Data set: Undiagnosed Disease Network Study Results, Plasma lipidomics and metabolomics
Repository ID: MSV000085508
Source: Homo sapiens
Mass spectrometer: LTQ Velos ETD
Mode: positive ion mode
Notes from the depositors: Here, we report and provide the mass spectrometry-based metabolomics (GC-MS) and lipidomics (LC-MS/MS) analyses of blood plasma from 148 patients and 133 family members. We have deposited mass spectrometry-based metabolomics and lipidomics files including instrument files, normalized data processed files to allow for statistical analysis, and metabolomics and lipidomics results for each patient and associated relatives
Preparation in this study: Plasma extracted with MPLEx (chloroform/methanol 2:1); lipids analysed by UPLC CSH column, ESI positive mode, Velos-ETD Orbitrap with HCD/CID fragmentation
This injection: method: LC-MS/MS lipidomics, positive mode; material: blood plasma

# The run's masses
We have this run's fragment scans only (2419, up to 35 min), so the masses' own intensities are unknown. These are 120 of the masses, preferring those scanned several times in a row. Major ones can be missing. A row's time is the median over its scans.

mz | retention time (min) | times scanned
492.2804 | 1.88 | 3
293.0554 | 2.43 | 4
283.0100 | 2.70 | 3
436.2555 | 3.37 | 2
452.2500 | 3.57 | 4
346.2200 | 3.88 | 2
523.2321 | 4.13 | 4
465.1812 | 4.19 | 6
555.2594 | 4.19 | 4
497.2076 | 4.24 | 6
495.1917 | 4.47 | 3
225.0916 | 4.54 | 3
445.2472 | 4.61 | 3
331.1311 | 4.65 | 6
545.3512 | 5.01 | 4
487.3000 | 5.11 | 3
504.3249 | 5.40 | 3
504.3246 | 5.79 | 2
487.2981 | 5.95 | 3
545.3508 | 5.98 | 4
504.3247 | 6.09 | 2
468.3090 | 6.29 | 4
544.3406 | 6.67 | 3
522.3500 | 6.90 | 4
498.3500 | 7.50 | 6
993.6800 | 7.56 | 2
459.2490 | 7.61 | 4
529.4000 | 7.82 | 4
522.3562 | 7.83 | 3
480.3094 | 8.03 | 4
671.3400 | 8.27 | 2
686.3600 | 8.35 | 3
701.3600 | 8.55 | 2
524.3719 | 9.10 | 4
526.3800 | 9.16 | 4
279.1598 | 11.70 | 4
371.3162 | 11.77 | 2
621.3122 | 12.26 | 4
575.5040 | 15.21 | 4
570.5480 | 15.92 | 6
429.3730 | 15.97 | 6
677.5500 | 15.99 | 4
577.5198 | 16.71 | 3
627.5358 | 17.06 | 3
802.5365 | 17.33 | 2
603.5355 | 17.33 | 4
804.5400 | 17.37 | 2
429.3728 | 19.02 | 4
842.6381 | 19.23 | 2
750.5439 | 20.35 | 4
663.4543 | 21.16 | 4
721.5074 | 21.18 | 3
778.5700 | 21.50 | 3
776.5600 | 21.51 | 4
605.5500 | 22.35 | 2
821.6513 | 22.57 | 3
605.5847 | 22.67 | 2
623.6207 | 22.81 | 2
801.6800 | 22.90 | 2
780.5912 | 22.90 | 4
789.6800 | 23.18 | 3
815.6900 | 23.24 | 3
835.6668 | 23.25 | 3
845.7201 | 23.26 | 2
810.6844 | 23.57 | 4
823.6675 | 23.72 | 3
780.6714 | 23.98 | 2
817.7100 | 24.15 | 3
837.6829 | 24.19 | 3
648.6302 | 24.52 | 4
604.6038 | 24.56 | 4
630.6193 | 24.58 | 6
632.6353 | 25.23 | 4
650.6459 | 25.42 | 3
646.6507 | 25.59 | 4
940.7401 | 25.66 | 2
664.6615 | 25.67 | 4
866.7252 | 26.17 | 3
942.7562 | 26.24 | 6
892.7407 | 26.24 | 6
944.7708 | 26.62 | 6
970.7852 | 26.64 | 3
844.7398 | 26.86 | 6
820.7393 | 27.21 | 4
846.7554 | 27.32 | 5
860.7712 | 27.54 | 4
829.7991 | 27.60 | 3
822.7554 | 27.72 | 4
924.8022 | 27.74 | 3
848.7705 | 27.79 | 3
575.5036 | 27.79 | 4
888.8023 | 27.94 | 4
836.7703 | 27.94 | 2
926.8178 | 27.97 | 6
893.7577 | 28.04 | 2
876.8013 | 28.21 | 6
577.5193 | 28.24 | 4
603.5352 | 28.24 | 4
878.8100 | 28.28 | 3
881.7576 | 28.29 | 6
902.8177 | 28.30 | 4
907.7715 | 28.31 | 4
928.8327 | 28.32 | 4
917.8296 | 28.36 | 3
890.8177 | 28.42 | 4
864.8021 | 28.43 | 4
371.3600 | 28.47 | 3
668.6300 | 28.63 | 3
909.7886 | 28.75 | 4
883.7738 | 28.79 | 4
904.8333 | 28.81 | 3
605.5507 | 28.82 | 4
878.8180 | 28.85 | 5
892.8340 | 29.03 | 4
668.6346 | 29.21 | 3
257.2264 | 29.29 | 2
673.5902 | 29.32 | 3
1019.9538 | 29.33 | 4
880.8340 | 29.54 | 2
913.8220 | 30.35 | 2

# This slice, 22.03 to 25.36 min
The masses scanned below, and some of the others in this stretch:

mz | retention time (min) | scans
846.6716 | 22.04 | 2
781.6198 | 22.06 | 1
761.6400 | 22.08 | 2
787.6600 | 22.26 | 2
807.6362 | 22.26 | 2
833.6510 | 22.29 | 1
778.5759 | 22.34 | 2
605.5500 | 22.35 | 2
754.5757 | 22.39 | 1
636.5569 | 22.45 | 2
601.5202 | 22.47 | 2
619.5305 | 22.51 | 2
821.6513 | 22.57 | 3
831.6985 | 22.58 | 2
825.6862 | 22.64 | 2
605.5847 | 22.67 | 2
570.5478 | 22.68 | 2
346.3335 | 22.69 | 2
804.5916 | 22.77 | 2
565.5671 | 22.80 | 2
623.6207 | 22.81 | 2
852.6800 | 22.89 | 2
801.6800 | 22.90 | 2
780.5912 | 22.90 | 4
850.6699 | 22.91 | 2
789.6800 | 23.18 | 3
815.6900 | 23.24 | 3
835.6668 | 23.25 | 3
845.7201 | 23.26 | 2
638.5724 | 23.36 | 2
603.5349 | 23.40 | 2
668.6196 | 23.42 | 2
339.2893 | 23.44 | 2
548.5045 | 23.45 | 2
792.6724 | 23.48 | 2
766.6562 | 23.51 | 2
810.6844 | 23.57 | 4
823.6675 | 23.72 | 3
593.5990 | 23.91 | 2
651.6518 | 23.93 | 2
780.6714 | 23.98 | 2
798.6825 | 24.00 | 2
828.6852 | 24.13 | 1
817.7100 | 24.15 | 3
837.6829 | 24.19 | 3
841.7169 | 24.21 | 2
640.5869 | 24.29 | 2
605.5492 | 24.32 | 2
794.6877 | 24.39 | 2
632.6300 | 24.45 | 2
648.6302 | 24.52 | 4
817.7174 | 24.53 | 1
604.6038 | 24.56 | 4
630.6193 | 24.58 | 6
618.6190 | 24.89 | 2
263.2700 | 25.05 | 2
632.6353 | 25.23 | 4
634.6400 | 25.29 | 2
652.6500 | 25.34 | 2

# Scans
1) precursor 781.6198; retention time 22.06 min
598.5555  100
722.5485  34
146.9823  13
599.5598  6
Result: C43H87N2NaO6P+; most likely C43H87N2O6P as [M+Na]+. No structure assigned. (p = 0.95). Likely class: Sphingolipids.
Assigned peaks:
146.9823 = C2H5NaO4P+
722.5485 = C40H78NNaO6P+

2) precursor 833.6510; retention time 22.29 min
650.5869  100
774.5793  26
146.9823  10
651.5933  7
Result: C47H91N2NaO6P+; most likely C47H91N2O6P as [M+Na]+. No structure assigned. (p = 1.00). Likely class: Sphingolipids.
Assigned peaks:
146.9823 = C2H5NaO4P+
774.5793 = C44H82NNaO6P+

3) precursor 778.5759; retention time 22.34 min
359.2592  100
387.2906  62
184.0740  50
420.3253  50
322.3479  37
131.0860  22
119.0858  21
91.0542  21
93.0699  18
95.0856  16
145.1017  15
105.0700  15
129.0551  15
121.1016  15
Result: Composition C45H81NO7P+; not identified further. (p = 0.99). Likely class: Glycerophospholipids.
Assigned peaks:
91.0542 = C7H7+
93.0699 = C7H9+
95.0856 = C7H11+
105.0700 = C8H9+
119.0858 = C9H11+
121.1016 = C9H13+
129.0551 = C6H9O3+
131.0860 = C10H11+
145.1017 = C11H13+
184.0740 = C5H15NO4P+
322.3479 = C22H44N+
359.2592 = C23H35O3+
387.2906 = C25H39O3+

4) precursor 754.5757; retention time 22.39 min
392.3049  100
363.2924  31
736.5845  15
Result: Composition C43H81NO7P+; not identified further. (p = 0.98). Likely class: Glycerophospholipids.
Assigned peaks:
363.2924 = C26H37N+•

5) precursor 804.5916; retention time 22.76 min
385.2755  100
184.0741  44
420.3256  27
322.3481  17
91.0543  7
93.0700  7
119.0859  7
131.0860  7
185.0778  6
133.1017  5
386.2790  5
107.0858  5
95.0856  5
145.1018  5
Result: Composition C47H83NO7P+; not identified further. (p = 1.00).
Assigned peaks:
91.0543 = C7H7+
93.0700 = C7H9+
95.0856 = C7H11+
107.0858 = C8H11+
119.0859 = C9H11+
131.0860 = C10H11+
133.1017 = C10H13+
145.1018 = C11H13+
184.0741 = C5H15NO4P+
322.3481 = C22H44N+
385.2755 = C25H37O3+

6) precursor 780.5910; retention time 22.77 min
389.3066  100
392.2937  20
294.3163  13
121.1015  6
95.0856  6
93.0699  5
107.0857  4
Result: Composition C45H83NO7P+; not identified further. (p = 1.00).
Assigned peaks:
93.0699 = C7H9+
95.0856 = C7H11+
107.0857 = C8H11+
121.1015 = C9H13+
294.3163 = C20H40N+
389.3066 = C25H41O3+
392.2937 = C20H43NO4P+

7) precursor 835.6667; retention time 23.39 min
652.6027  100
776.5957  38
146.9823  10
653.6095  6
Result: Lipid SM 42:2;O2 (C47H93N2O6P, [M+Na]+); chains and positions are not fixed. (p = 0.94).
Assigned peaks:
146.9823 = C2H5NaO4P+
776.5957 = C44H84NNaO6P+

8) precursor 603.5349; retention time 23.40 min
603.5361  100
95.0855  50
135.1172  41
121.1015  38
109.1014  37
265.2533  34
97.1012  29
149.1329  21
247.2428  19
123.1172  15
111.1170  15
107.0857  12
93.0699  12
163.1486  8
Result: C39H71O4+; most likely C39H72O5 as [M+H-H2O]+. No structure assigned. (p = 0.96). Likely class: Glycerolipids.
Assigned peaks:
93.0699 = C7H9+
95.0855 = C7H11+
97.1012 = C7H13+
107.0857 = C8H11+
109.1014 = C8H13+
111.1170 = C8H15+
121.1015 = C9H13+
123.1172 = C9H15+
135.1172 = C10H15+
149.1329 = C11H17+
163.1486 = C12H19+
247.2428 = C18H31+
265.2533 = C18H33O+
603.5361 = C39H71O4+ (precursor)

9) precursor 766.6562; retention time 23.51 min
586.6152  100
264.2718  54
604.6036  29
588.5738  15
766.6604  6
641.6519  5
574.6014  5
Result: Composition C46H88NO7+; not identified further. This scan alone may not settle the call.

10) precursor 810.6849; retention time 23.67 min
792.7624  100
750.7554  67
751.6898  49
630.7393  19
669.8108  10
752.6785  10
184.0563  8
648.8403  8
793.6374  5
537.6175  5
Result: Best ion formula, uncertain: C48H92NO8+. This scan alone may not settle the call. Some main peaks are unassigned, so the spectrum may be mixed.

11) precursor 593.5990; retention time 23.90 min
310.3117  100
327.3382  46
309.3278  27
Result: Likely CCCCCCCCCCCCCCCCCC(=O)NCCNC(=O)CCCCCCCCCCCCCCCCC or a close isomer (C38H76N2O2, [M+H]+). (p = 0.75). Likely class: Fatty Acyls.
Assigned peaks:
309.3278 = C20H41N2+
310.3117 = C20H40NO+
327.3382 = C20H43N2O+

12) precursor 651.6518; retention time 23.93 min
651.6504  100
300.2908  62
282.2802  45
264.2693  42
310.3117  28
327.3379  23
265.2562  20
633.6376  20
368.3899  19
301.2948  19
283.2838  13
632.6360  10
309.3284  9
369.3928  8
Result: Likely inorganic or metal-containing ion. This scan alone may not settle the call. (p = 0.78)

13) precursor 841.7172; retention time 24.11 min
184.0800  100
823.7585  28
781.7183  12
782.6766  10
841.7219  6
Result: Best ion formula, uncertain: C49H98N2O6P+.

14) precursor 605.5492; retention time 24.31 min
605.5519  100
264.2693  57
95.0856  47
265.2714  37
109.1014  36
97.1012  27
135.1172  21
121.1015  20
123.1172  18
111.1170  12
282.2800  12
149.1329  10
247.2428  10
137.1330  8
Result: Composition C39H73O4+; not identified further. (p = 0.96).
Assigned peaks:
95.0856 = C7H11+
97.1012 = C7H13+
109.1014 = C8H13+
111.1170 = C8H15+
121.1015 = C9H13+
123.1172 = C9H15+
135.1172 = C10H15+
137.1330 = C10H17+
149.1329 = C11H17+
247.2428 = C18H31+
605.5519 = C39H73O4+ (precursor)

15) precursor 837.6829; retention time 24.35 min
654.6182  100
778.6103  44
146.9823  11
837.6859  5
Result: Likely the lipid SM 42:1;O2 (C47H95N2O6P, [M+Na]+). (p = 0.83).
Assigned peaks:
146.9823 = C2H5NaO4P+
778.6103 = C44H86NNaO6P+
837.6859 = C47H95N2NaO6P+ (precursor)

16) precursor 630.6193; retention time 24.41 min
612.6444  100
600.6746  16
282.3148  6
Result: Likely inorganic or metal-containing ion. This scan alone may not settle the call. (p = 0.78)

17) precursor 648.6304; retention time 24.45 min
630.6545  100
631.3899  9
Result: Best ion formula, uncertain: C42H82NO3+. This scan alone may not settle the call. Some main peaks are unassigned, so the spectrum may be mixed.

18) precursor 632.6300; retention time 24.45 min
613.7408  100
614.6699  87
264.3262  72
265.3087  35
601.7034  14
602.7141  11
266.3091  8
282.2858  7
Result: Likely inorganic or metal-containing ion. This scan alone may not settle the call. (p = 0.78)

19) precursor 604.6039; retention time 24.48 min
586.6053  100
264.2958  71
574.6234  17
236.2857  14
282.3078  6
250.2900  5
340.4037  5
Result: Best ion formula, uncertain: C40H78NO2+. This scan alone may not settle the call. Some main peaks are unassigned, so the spectrum may be mixed.

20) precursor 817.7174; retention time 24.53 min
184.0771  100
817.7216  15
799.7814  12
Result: Likely the lipid SM 42:0;O2 (C47H97N2O6P, [M+H]+). (p = 0.87).
Assigned peaks:
184.0771 = C12H10NO+
817.7216 = C47H98N2O6P+ (precursor)

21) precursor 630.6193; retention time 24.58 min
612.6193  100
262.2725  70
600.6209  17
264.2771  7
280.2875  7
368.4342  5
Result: Best ion formula, uncertain: C42H80NO2+. This scan alone may not settle the call. Some main peaks are unassigned, so the spectrum may be mixed.

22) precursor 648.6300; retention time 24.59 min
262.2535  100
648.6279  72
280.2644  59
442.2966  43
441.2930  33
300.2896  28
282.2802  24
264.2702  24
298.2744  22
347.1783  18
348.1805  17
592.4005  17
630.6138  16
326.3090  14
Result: A weak lead: Cer 42:2;O2, C42H81NO3, [M+H]+. (p = 0.61).
Assigned peaks:
262.2535 = C18H32N+
264.2702 = C18H34N+
280.2644 = C18H34NO+
282.2802 = C18H36NO+
298.2744 = C18H36NO2+
300.2896 = C18H38NO2+
648.6279 = C42H82NO3+ (precursor)

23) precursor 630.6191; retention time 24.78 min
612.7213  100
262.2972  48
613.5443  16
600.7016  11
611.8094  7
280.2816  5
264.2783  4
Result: Elutes with scan 22, and together they fit one molecule, C42H81NO3, as [M+H]+ there and [M+H-H2O]+ here. Without that clue: Likely inorganic or metal-containing ion. (p = 0.80)

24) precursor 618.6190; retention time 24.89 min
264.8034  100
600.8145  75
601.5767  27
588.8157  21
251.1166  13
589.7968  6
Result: Likely inorganic or metal-containing ion. (p = 0.65)

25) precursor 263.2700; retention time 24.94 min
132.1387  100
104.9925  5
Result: Best ion formula, uncertain: C14H35N2O2+. (p = 0.74).
Assigned peaks:
132.1387 = C7H18NO+

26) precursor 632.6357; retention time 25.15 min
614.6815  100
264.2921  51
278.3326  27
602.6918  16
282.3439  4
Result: Composition C42H82NO2+; not identified further. This scan alone may not settle the call. Some main peaks are unassigned, so the spectrum may be mixed.

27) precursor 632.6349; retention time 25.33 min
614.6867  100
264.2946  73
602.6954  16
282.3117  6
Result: Best ion formula, uncertain: C42H82NO2+. This scan alone may not settle the call. Some main peaks are unassigned, so the spectrum may be mixed.

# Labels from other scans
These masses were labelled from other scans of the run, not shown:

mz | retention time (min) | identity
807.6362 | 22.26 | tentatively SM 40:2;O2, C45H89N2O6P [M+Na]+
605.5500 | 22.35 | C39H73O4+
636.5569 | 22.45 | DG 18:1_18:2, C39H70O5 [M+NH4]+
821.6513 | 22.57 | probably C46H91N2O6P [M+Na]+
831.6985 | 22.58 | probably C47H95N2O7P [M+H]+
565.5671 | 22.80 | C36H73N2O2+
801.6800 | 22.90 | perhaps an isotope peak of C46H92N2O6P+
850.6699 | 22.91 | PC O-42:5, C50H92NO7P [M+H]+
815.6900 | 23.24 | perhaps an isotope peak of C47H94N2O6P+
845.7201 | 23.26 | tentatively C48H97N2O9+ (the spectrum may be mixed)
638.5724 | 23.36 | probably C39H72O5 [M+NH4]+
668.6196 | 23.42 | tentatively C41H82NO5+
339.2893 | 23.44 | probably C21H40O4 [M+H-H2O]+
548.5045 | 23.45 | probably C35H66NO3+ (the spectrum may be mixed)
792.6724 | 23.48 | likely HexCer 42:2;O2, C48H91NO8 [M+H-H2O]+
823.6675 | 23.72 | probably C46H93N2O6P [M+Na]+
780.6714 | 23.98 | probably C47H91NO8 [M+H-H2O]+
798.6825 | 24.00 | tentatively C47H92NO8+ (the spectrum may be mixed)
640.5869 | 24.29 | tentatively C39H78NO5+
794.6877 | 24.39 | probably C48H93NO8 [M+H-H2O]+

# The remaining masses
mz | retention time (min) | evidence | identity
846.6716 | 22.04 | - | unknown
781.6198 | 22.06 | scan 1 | probably C43H87N2O6P [M+Na]+
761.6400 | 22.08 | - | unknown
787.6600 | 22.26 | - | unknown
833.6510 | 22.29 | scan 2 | probably C47H91N2O6P [M+Na]+
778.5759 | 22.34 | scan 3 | C45H81NO7P+
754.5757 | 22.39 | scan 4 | C43H81NO7P+
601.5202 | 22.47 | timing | probably [M+H-H2O]+ of the molecule that gives 636.5569 (DG 18:1_18:2)
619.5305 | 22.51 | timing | probably [M+H]+ of the molecule that gives 636.5569 (DG 18:1_18:2)
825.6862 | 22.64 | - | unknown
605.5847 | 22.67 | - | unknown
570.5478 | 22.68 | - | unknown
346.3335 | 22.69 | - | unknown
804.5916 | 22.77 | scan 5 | C47H83NO7P+
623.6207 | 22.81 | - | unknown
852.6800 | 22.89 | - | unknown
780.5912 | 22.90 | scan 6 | C45H83NO7P+
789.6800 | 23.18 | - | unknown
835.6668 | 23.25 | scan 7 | SM 42:2;O2, C47H93N2O6P [M+Na]+
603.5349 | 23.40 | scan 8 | probably C39H72O5 [M+H-H2O]+
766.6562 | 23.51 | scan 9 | probably C46H88NO7+
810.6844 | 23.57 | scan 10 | tentatively C48H92NO8+ (the spectrum may be mixed)
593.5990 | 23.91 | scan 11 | likely CCCCCCCCCCCCCCCCCC(=O)NCCNC(=O)CCCCCCCCCCCCCCCCC or an isomer, C38H76N2O2 [M+H]+, usually a lab contaminant
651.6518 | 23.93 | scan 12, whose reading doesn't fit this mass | unknown
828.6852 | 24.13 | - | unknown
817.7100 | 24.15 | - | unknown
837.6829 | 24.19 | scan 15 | likely SM 42:1;O2, C47H95N2O6P [M+Na]+
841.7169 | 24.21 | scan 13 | tentatively C49H98N2O6P+
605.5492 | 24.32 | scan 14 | C39H73O4+
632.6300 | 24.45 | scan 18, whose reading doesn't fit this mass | unknown
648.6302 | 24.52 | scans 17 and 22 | tentatively Cer 42:2;O2, C42H81NO3 [M+H]+
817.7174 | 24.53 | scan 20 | likely SM 42:0;O2, C47H97N2O6P [M+H]+
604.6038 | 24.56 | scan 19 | tentatively C40H78NO2+ (the spectrum may be mixed)
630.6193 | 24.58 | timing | probably [M+H-H2O]+ of the molecule that gives 648.6302 (tentatively Cer 42:2;O2)
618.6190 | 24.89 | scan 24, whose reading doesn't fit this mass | unknown
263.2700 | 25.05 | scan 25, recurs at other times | tentatively C14H35N2O2+ (perhaps background, or a peak's tail)
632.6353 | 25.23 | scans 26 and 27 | probably C42H82NO2+ (the spectrum may be mixed)
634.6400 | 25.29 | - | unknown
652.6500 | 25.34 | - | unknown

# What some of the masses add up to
- At 22.45 min, 3 masses probably come from one molecule, DG 18:1_18:2 (C39H70O5): 636.5569 [M+NH4]+, 619.5305 [M+H]+ and 601.5202 [M+H-H2O]+.
- At 24.52 min, 2 masses probably come from one molecule, tentatively Cer 42:2;O2 (C42H81NO3): 648.6302 [M+H]+ and 630.6193 [M+H-H2O]+.